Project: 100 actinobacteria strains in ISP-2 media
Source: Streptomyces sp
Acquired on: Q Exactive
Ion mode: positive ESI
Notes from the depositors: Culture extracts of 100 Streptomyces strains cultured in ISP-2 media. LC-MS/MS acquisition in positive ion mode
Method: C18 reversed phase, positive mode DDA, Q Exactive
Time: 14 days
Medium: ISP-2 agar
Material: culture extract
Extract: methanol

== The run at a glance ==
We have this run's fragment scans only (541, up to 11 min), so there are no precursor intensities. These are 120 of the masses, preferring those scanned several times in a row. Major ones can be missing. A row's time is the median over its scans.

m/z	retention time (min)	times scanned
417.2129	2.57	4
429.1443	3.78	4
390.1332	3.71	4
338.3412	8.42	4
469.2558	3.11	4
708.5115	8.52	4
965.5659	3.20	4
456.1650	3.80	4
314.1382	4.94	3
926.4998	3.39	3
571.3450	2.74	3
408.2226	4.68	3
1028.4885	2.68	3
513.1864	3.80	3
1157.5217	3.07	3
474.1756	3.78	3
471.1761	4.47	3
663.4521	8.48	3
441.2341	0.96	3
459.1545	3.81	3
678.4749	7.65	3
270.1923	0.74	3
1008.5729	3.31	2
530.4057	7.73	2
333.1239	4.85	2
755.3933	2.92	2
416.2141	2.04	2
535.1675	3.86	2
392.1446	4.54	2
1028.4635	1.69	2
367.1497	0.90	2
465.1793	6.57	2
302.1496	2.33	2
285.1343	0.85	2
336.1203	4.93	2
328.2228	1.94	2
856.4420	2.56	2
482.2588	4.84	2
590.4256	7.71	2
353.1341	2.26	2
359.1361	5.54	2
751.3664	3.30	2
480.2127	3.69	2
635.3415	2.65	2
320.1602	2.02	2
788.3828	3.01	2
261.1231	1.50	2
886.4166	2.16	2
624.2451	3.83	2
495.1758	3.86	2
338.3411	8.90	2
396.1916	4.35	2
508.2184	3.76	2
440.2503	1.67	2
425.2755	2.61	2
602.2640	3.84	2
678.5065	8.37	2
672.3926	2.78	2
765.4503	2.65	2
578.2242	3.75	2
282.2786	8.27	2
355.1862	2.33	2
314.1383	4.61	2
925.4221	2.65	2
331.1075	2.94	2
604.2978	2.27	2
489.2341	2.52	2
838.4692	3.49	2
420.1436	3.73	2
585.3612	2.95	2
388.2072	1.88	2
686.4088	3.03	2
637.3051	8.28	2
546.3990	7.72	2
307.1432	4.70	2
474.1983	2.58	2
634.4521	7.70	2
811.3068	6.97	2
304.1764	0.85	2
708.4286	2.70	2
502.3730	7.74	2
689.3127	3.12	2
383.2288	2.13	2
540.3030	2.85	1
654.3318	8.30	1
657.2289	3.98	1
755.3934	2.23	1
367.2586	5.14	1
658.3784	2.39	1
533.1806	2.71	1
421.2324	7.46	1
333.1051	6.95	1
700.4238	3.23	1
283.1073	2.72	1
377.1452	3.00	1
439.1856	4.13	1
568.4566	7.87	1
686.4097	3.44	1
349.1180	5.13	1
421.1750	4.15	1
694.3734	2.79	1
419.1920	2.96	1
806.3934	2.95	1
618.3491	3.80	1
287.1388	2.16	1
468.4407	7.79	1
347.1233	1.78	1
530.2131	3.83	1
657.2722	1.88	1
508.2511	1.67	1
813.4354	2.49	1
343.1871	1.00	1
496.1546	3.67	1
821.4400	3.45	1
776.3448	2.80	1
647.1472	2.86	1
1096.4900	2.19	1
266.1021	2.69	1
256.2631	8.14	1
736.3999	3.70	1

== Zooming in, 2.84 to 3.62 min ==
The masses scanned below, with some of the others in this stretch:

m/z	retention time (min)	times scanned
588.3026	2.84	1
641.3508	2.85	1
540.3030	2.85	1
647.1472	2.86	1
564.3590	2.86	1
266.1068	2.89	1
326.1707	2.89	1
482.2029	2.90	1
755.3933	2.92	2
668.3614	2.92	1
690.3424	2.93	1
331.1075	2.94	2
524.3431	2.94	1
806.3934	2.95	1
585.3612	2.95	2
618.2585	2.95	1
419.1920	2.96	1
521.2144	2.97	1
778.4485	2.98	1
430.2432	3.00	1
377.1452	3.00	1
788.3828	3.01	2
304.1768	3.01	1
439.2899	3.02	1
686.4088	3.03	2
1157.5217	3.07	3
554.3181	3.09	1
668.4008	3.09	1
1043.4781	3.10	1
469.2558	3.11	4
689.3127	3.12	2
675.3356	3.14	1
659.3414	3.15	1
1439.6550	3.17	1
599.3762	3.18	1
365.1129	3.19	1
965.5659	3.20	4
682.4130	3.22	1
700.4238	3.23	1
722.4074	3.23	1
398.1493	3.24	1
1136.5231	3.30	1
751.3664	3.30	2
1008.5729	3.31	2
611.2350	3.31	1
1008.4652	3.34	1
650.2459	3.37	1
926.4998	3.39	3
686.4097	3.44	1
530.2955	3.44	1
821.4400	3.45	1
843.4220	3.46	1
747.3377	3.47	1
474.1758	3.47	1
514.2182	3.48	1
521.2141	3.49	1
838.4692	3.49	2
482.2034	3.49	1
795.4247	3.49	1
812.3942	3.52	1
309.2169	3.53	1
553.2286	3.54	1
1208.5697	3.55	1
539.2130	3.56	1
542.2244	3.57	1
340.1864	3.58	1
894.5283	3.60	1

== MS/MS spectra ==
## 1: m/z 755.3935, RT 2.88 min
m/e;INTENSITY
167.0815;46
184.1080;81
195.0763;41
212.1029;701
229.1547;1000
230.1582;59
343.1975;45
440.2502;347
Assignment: C33H55N8O12+; most likely C33H54N8O12 as [M+H]+. No structure assigned.

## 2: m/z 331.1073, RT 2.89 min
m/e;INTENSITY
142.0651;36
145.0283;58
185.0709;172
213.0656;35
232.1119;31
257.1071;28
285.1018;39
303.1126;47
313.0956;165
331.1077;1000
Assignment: Neutral losses: H2O to 313.0956, CO to 303.1126, CH2O2 to 285.1018, C2H2O3 to 257.1071. C20H15N2O3+; most likely C20H14N2O3 as [M+H]+. No structure assigned.

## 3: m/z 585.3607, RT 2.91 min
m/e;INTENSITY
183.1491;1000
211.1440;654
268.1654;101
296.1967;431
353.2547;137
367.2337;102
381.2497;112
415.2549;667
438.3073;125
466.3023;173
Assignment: Fragment formulas: 466.3023 C23H40N5O5+, 415.2549 C19H35N4O6+, 296.1967 C15H26N3O3+, 268.1654 C13H22N3O3+, 211.1440 C11H19N2O2+, 183.1491 C10H19N2O+. C27H49N6O8+; most likely C27H48N6O8 as [M+H]+. No structure assigned.

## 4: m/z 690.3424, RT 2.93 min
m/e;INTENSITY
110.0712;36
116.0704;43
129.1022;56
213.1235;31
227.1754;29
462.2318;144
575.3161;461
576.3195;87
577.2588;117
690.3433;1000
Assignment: Ion formula probably C30H49N7NaO10+.

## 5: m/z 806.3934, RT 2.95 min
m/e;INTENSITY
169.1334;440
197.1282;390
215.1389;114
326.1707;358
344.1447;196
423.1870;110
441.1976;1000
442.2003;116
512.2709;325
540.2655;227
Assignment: Ion formula probably C37H56N7O13+. Another ion of the same compound would help confirm this.

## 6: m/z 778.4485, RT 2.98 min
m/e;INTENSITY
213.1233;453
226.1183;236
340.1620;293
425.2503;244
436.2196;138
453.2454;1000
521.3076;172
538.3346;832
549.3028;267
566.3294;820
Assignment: [M+H]+ of C36H59N9O10; a weak lead is CCC(C)C(NC(=O)C(CC(N)=O)NC(=O)C(CCC(N)=O)NC(=O)C1CCCN1C(=O)C(N)CC(C)C)C(=O)N1CCCC1C(=O)N1CCCC1C(=O)O or something close to it. Class: Polypeptides.
Possible structures for C36H59N9O10 [M+H]+ (probability): CCC(C)C(NC(=O)C(CC(N)=O)NC(=O)C(CCC(N)=O)NC(=O)C1CCCN1C(=O)C(N)CC(C)C)C(=O)N1CCCC1C(=O)N1CCCC1C(=O)O, p=0.24 | not listed, p=0.76

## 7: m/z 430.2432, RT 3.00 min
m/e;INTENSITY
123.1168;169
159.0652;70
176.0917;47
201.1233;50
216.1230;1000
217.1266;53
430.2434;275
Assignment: Assigned product ions: 216.1230 C10H18NO4+, 159.0652 C7H11O4+, 123.1168 C9H15+. Likely COC(=O)CCC(=O)OCCN1C(C)(C)CC(OC(=O)CCC(=O)OC)CC1(C)C (C21H35NO8, [M+H]+). Class: Carboxylic acids and derivatives.
Possible structures for C21H35NO8 [M+H]+ (probability): COC(=O)CCC(=O)OCCN1C(C)(C)CC(OC(=O)CCC(=O)OC)CC1(C)C, p=0.77 | not listed, p=0.23

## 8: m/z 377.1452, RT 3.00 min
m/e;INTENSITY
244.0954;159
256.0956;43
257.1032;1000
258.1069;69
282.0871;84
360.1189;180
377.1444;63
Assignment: Neutral losses: NH3 to 360.1189. Assigned ions: 360.1189 C17H18N3O6+, 282.0871 C15H12N3O3+. Likely Riboflavin, Cc1cc2nc3c(=O)[nH]c(=O)nc-3n(CC(O)C(O)C(O)CO)c2cc1C (C17H20N4O6, [M+H]+). Class: Pteridines and derivatives.
Possible structures for C17H20N4O6 [M+H]+ (probability): Riboflavin, Cc1cc2nc3c(=O)[nH]c(=O)nc-3n(CC(O)C(O)C(O)CO)c2cc1C, p=0.81 | not listed, p=0.19

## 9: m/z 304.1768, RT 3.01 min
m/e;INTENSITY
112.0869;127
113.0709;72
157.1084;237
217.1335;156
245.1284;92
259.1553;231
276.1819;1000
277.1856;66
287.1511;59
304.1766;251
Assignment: Neutral losses: CO to 276.1819, CH3NO to 259.1553. Assigned product ions: 276.1819 C14H22N5O+, 259.1553 C14H19N4O+, 217.1335 C13H17N2O+, 157.1084 C6H13N4O+. [M+H]+ of C15H21N5O2; a weak lead is N=C(N)NCCCC1NC(=O)C(Cc2ccccc2)NC1=O or something close to it.

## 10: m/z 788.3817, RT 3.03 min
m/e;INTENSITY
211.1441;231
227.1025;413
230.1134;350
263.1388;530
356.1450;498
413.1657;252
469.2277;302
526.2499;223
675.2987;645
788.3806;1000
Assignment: C37H54N7O12+; most likely C37H53N7O12 as [M+H]+. No structure assigned.
Possible structures for C37H53N7O12 [M+H]+ (probability): CCC(C)C(N)C(=O)N1CCCC1C(=O)NC(CCC(=O)O)C(=O)NC(CCC(=O)O)C(=O)NCC(=O)N1CCCC1C(=O)NC(Cc1ccccc1)C(=O)O (in silico), p=0.13 | not listed, p=0.87

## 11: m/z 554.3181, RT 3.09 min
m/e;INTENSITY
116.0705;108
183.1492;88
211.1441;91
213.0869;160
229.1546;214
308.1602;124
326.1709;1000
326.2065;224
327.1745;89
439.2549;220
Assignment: C26H44N5O8+; most likely C26H43N5O8 as [M+H]+. No structure assigned. Class: Polypeptides.

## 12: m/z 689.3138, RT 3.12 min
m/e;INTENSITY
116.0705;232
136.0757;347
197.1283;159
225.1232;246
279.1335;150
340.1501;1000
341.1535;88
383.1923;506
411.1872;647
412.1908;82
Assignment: C32H45N6O11+; most likely C32H44N6O11 as [M+H]+. No structure assigned. Class: Polypeptides.

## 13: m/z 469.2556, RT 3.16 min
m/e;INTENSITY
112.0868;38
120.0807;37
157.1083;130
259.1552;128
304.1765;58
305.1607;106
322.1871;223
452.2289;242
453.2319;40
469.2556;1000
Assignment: Neutral losses: NH3 to 452.2289. [M+H]+ of C24H32N6O4; a weak lead is Arg-Phe-Phe, NC(N)=NCCCC(N)C(=O)NC(Cc1ccccc1)C(=O)NC(Cc1ccccc1)C(=O)O or something close to it.
Possible structures for C24H32N6O4 [M+H]+ (probability): Arg-Phe-Phe, NC(N)=NCCCC(N)C(=O)NC(Cc1ccccc1)C(=O)NC(Cc1ccccc1)C(=O)O, p=0.39 | Phe-Arg-Phe, NC(N)=NCCCC(NC(=O)C(N)Cc1ccccc1)C(=O)NC(Cc1ccccc1)C(=O)O, p=0.05 | not listed, p=0.56

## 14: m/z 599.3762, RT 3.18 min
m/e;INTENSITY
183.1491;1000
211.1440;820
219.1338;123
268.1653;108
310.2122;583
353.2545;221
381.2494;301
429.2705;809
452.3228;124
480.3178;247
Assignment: C28H51N6O8+; most likely C28H50N6O8 as [M+H]+. No structure assigned.

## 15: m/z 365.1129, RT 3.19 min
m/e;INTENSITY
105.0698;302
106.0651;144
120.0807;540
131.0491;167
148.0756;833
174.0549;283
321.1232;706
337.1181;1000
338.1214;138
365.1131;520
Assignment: Neutral losses: CO to 337.1181, CO2 to 321.1232. Ion formula probably C20H17N2O5+.

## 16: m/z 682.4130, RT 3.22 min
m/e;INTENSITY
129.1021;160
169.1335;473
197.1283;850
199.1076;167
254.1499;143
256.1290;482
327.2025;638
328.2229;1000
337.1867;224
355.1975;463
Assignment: Assigned product ions: 256.1290 C11H18N3O4+, 197.1283 C10H17N2O2+. Ion formula probably C32H56N7O9+.

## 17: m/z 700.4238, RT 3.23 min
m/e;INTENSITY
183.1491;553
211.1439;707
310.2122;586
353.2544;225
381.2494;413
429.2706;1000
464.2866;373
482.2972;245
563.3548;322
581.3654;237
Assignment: C32H58N7O10+; most likely C32H57N7O10 as [M+H]+. No structure assigned.

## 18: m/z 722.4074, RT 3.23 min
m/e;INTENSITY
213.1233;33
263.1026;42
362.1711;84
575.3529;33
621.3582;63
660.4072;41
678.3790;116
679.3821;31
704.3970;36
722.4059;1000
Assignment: Elutes with scan 17, and the two masses fit one molecule, C32H57N7O10, as [M+H]+ there and [M+Na]+ here. So this ion is probably C32H57N7NaO10+.

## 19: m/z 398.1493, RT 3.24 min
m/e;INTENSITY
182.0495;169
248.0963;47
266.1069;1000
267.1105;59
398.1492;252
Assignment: Neutral losses: C5H8O4 to 266.1069. Likely 2-Methylthioribosyl-trans-zeatin, CSc1nc(NCC=C(C)CO)c2ncn(C3OC(CO)C(O)C3O)c2n1 (C16H23N5O5S, [M+H]+).
Possible structures for C16H23N5O5S [M+H]+ (probability): 2-Methylthioribosyl-trans-zeatin, CSc1nc(NCC=C(C)CO)c2ncn(C3OC(CO)C(O)C3O)c2n1, p=0.71 | not listed, p=0.29

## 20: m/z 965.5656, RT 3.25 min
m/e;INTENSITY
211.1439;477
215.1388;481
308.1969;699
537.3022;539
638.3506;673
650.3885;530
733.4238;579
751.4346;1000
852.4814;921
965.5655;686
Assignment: C45H77N10O13+; most likely C45H76N10O13 as [M+H]+. No structure assigned. Class: Polypeptides.
Possible structures for C45H76N10O13 [M+H]+ (probability): CCC(C)C(N)C(=O)N1CCCC1C(=O)N1CCCC1C(=O)NC(CC(C)C)C(=O)NC(C(=O)NC(CCC(N)=O)C(=O)NC(C(=O)N1CCCC1C(=O)NC(C(=O)O)C(C)C)C(C)O)C(C)O, p=0.51 | not listed, p=0.49

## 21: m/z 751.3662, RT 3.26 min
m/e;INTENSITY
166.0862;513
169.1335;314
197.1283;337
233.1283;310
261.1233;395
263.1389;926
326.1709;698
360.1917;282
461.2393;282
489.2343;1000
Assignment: [M+H]+ of C38H50N6O10; probably CC(C)C(NC(=O)C1CCCN1C(=O)C(N)Cc1ccc(O)cc1)C(=O)NC(CCC(=O)O)C(=O)N1CCCC1C(=O)NC(Cc1ccccc1)C(=O)O or a near isomer. Class: Carboxylic acids and derivatives.

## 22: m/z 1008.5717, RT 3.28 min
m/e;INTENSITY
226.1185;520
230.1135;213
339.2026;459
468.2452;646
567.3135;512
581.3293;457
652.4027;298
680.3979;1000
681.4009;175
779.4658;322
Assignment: Assigned product ions: 230.1135 C9H16N3O4+, 226.1185 C10H16N3O3+. [M+H]+ of C46H77N11O14; a weak lead is CCC(C)C(NC(=O)C(CCC(=O)O)NC(=O)C(CC(C)C)NC(=O)C(CCC(N)=O)NC(=O)C1CCCN1C(=O)C(N)C(C)C)C(=O)NC(C(=O)N1CCCC1C(=O)NC(CC(N)=O)C(=O)O)C(C)C or something close to it.
Possible structures for C46H77N11O14 [M+H]+ (probability): CCC(C)C(NC(=O)C(CCC(=O)O)NC(=O)C(CC(C)C)NC(=O)C(CCC(N)=O)NC(=O)C1CCCN1C(=O)C(N)C(C)C)C(=O)NC(C(=O)N1CCCC1C(=O)NC(CC(N)=O)C(=O)O)C(C)C, p=0.26 | not listed, p=0.74

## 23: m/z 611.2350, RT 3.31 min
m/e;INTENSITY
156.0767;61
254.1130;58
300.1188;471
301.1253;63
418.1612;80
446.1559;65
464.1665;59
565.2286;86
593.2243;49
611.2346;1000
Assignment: Neutral losses: H2O to 593.2243, CH2O2 to 565.2286. Low-mass fragments fit 156.0767 C6H10N3O2+. Formula candidates: C30H35N4O10+ 0.23. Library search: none.

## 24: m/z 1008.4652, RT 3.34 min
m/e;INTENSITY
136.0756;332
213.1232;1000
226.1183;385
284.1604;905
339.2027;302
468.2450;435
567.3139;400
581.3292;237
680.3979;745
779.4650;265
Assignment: No confident formula. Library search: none.

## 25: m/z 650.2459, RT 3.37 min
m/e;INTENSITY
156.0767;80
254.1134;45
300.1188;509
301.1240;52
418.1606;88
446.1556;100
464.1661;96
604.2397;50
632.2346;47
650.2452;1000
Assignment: Ion formula probably C32H36N5O10+. Another ion of the same compound would help confirm this.

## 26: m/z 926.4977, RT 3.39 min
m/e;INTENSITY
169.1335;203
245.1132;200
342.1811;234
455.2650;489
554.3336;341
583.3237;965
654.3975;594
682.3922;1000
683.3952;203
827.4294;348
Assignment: [M+H]+ of C45H67N9O12; a weak lead is CCC(C)C(NC(=O)C(Cc1ccccc1)NC(=O)C1CCCN1C(=O)C1CCCN1C(=O)C(N)C(C)C)C(=O)NC(CCC(N)=O)C(=O)N1CCCC1C(=O)NC(CCC(=O)O)C(=O)O or something close to it.

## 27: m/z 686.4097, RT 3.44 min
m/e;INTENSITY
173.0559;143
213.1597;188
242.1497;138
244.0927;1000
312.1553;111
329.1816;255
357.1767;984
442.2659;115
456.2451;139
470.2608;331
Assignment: C31H56N7O10+; most likely C31H55N7O10 as [M+H]+. No structure assigned.

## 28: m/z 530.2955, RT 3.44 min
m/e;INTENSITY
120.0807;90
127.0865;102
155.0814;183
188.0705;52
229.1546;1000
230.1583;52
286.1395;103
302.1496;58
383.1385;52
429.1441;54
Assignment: C27H40N5O6+; most likely C27H39N5O6 as [M+H]+. No structure assigned. Class: Polypeptides.
Possible structures for C27H39N5O6 [M+H]+ (probability): CCC(C)C(NC(=O)C1CCCN1C(=O)C(Cc1ccccc1)NC(=O)C1CCCN1C(=O)CN)C(=O)O, p=0.45 | CC(C)CC(NC(=O)C1CCCN1C(=O)C(Cc1ccccc1)NC(=O)C1CCCN1C(=O)CN)C(=O)O, p=0.14 | not listed, p=0.41

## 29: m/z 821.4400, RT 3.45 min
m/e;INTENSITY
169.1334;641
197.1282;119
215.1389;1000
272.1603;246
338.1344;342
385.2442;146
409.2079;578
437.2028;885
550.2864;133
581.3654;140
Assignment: C38H61N8O12+; most likely C38H60N8O12 as [M+H]+. No structure assigned. Class: Polypeptides.
Possible structures for C38H60N8O12 [M+H]+ (probability): CC(C)CC(NC(=O)C(NC(=O)C1CCCN1C(=O)C(CCC(=O)O)NC(=O)C1CCC(=O)N1)C(C)C)C(=O)NCC(=O)N1CCCC1C(=O)NC(C(=O)O)C(C)C (in silico), p=0.20 | not listed, p=0.80

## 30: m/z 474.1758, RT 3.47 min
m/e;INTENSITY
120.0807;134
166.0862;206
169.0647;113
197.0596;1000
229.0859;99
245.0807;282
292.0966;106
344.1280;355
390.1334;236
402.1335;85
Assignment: C24H28NO9+; most likely C24H27NO9 as [M+H]+. No structure assigned.

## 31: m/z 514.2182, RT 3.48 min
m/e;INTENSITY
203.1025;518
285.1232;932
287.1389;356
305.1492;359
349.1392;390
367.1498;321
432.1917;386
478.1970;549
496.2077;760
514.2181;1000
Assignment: Peaks explained: 496.2077 C26H30N3O7+, 478.1970 C26H28N3O6+, 285.1232 C16H17N2O3+. C26H32N3O8+; most likely C26H31N3O8 as [M+H]+. No structure assigned. Class: Carboxylic acids and derivatives.

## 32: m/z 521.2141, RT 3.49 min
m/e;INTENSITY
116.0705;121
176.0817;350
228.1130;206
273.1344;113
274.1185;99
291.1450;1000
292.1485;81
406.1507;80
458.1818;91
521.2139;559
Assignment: C26H29N6O6+; most likely C26H28N6O6 as [M+H]+. No structure assigned.

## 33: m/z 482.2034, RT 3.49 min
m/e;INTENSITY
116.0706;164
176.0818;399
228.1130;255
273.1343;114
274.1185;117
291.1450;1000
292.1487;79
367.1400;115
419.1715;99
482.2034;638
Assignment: Fragments: 367.1400 C19H19N4O4+, 291.1450 C14H19N4O3+, 274.1185 C14H16N3O3+, 228.1130 C13H14N3O+, 176.0818 C9H10N3O+, 116.0706 C5H10NO2+. C24H28N5O6+; most likely C24H27N5O6 as [M+H]+. No structure assigned. Class: Carboxylic acids and derivatives.

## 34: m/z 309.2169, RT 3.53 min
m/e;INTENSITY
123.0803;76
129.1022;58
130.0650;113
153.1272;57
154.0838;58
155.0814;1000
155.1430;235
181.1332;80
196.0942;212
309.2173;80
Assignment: Fragment formulas: 155.1430 C10H19O+, 155.0814 C7H11N2O2+. C17H29N2O3+; most likely C17H28N2O3 as [M+H]+. No structure assigned.

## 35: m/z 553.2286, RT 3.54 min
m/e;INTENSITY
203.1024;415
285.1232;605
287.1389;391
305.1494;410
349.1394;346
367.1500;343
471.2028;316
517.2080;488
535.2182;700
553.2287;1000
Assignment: C28H33N4O8+; most likely C28H32N4O8 as [M+H]+. No structure assigned.

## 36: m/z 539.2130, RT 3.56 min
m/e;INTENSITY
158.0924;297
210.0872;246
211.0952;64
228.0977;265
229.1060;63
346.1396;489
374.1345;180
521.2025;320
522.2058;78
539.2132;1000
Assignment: Peaks explained: 521.2025 C27H29N4O7+, 374.1345 C18H20N3O6+, 346.1396 C17H20N3O5+, 228.0977 C9H14N3O4+, 210.0872 C9H12N3O3+, 158.0924 C6H12N3O2+. C27H31N4O8+; most likely C27H30N4O8 as [M+H]+. No structure assigned.

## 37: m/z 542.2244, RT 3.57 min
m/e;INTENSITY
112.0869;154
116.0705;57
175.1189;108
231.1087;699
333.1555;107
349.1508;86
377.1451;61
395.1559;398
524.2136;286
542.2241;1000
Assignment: Neutral losses: H2O to 524.2136. Peaks explained: 524.2136 C26H30N5O7+, 395.1559 C17H23N4O7+, 231.1087 C8H15N4O4+, 112.0869 C5H10N3+. Ion formula probably C26H32N5O8+.

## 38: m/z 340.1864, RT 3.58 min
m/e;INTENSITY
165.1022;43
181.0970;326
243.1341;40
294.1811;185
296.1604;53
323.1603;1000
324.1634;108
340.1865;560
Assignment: C16H26N3O5+; most likely C16H25N3O5 as [M+H]+. No structure assigned.

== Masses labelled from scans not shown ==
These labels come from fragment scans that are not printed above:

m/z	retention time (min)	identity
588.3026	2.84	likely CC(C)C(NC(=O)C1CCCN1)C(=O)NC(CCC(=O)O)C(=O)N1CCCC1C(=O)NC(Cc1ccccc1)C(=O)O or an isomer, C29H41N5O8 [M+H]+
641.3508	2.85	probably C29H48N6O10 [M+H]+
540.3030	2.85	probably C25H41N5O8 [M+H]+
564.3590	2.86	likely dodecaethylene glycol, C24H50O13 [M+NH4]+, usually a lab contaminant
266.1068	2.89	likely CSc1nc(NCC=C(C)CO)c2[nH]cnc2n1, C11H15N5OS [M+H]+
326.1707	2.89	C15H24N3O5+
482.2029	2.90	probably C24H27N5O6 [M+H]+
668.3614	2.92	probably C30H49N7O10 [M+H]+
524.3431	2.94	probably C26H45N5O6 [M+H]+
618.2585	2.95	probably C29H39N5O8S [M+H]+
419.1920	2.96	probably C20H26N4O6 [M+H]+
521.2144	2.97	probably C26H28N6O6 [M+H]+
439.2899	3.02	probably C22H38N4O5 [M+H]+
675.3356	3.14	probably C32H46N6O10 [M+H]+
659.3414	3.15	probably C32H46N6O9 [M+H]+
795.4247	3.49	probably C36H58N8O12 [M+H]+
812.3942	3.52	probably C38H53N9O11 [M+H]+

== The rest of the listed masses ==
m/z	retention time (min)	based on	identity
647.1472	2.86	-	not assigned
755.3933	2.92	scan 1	probably C33H54N8O12 [M+H]+
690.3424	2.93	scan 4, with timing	probably [M+Na]+ of the molecule that gives 668.3614 (C30H49N7O10)
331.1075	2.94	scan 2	probably C20H14N2O3 [M+H]+
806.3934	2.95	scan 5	tentatively C37H56N7O13+
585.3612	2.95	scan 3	probably C27H48N6O8 [M+H]+
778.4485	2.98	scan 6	tentatively CCC(C)C(NC(=O)C(CC(N)=O)NC(=O)C(CCC(N)=O)NC(=O)C1CCCN1C(=O)C(N)CC(C)C)C(=O)N1CCCC1C(=O)N1CCCC1C(=O)O or an isomer, C36H59N9O10 [M+H]+
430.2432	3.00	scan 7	likely COC(=O)CCC(=O)OCCN1C(C)(C)CC(OC(=O)CCC(=O)OC)CC1(C)C, C21H35NO8 [M+H]+, usually a lab contaminant
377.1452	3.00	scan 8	likely Riboflavin, C17H20N4O6 [M+H]+
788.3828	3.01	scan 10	probably C37H53N7O12 [M+H]+
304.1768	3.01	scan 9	tentatively N=C(N)NCCCC1NC(=O)C(Cc2ccccc2)NC1=O or an isomer, C15H21N5O2 [M+H]+
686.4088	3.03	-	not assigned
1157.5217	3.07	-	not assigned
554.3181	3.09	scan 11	probably C26H43N5O8 [M+H]+
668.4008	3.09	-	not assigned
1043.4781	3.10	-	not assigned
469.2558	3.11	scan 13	tentatively Arg-Phe-Phe or an isomer, C24H32N6O4 [M+H]+
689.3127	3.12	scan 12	probably C32H44N6O11 [M+H]+
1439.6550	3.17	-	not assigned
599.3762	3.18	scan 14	probably C28H50N6O8 [M+H]+
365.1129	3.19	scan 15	tentatively C20H17N2O5+
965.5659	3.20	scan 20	probably C45H76N10O13 [M+H]+
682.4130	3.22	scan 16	tentatively C32H56N7O9+
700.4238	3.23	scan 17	probably C32H57N7O10 [M+H]+
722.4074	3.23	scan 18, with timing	probably [M+Na]+ of the molecule that gives 700.4238 (C32H57N7O10)
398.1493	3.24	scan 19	likely 2-Methylthioribosyl-trans-zeatin, C16H23N5O5S [M+H]+
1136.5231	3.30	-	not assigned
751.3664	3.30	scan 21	likely CC(C)C(NC(=O)C1CCCN1C(=O)C(N)Cc1ccc(O)cc1)C(=O)NC(CCC(=O)O)C(=O)N1CCCC1C(=O)NC(Cc1ccccc1)C(=O)O or an isomer, C38H50N6O10 [M+H]+
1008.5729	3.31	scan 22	tentatively CCC(C)C(NC(=O)C(CCC(=O)O)NC(=O)C(CC(C)C)NC(=O)C(CCC(N)=O)NC(=O)C1CCCN1C(=O)C(N)C(C)C)C(=O)NC(C(=O)N1CCCC1C(=O)NC(CC(N)=O)C(=O)O)C(C)C or an isomer, C46H77N11O14 [M+H]+
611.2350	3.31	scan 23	not assigned
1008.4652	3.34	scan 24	not assigned
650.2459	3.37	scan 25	tentatively C32H36N5O10+
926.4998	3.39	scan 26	tentatively CCC(C)C(NC(=O)C(Cc1ccccc1)NC(=O)C1CCCN1C(=O)C1CCCN1C(=O)C(N)C(C)C)C(=O)NC(CCC(N)=O)C(=O)N1CCCC1C(=O)NC(CCC(=O)O)C(=O)O or an isomer, C45H67N9O12 [M+H]+
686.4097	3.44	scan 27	probably C31H55N7O10 [M+H]+
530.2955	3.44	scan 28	probably C27H39N5O6 [M+H]+
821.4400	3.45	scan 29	probably C38H60N8O12 [M+H]+
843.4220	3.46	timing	probably [M+Na]+ of the molecule that gives 821.4400 (C38H60N8O12)
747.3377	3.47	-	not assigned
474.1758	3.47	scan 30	probably C24H27NO9 [M+H]+
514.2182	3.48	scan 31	probably C26H31N3O8 [M+H]+
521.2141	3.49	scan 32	probably C26H28N6O6 [M+H]+
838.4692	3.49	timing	probably [M+NH4]+ of the molecule that gives 821.4400 (C38H60N8O12)
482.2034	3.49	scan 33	probably C24H27N5O6 [M+H]+
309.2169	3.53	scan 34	probably C17H28N2O3 [M+H]+
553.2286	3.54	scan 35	probably C28H32N4O8 [M+H]+
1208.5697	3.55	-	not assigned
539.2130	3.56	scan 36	probably C27H30N4O8 [M+H]+
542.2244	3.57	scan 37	tentatively C26H32N5O8+
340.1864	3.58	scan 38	probably C16H25N3O5 [M+H]+
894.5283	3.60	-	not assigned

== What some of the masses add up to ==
- At 2.92 min, 2 masses probably come from one molecule, C30H49N7O10: 668.3614 [M+H]+ and 690.3424 [M+Na]+.
- At 3.23 min, 2 masses probably come from one molecule, C32H57N7O10: 700.4238 [M+H]+ and 722.4074 [M+Na]+.
- At 3.45 min, 3 masses probably come from one molecule, C38H60N8O12: 821.4400 [M+H]+, 843.4220 [M+Na]+ and 838.4692 [M+NH4]+.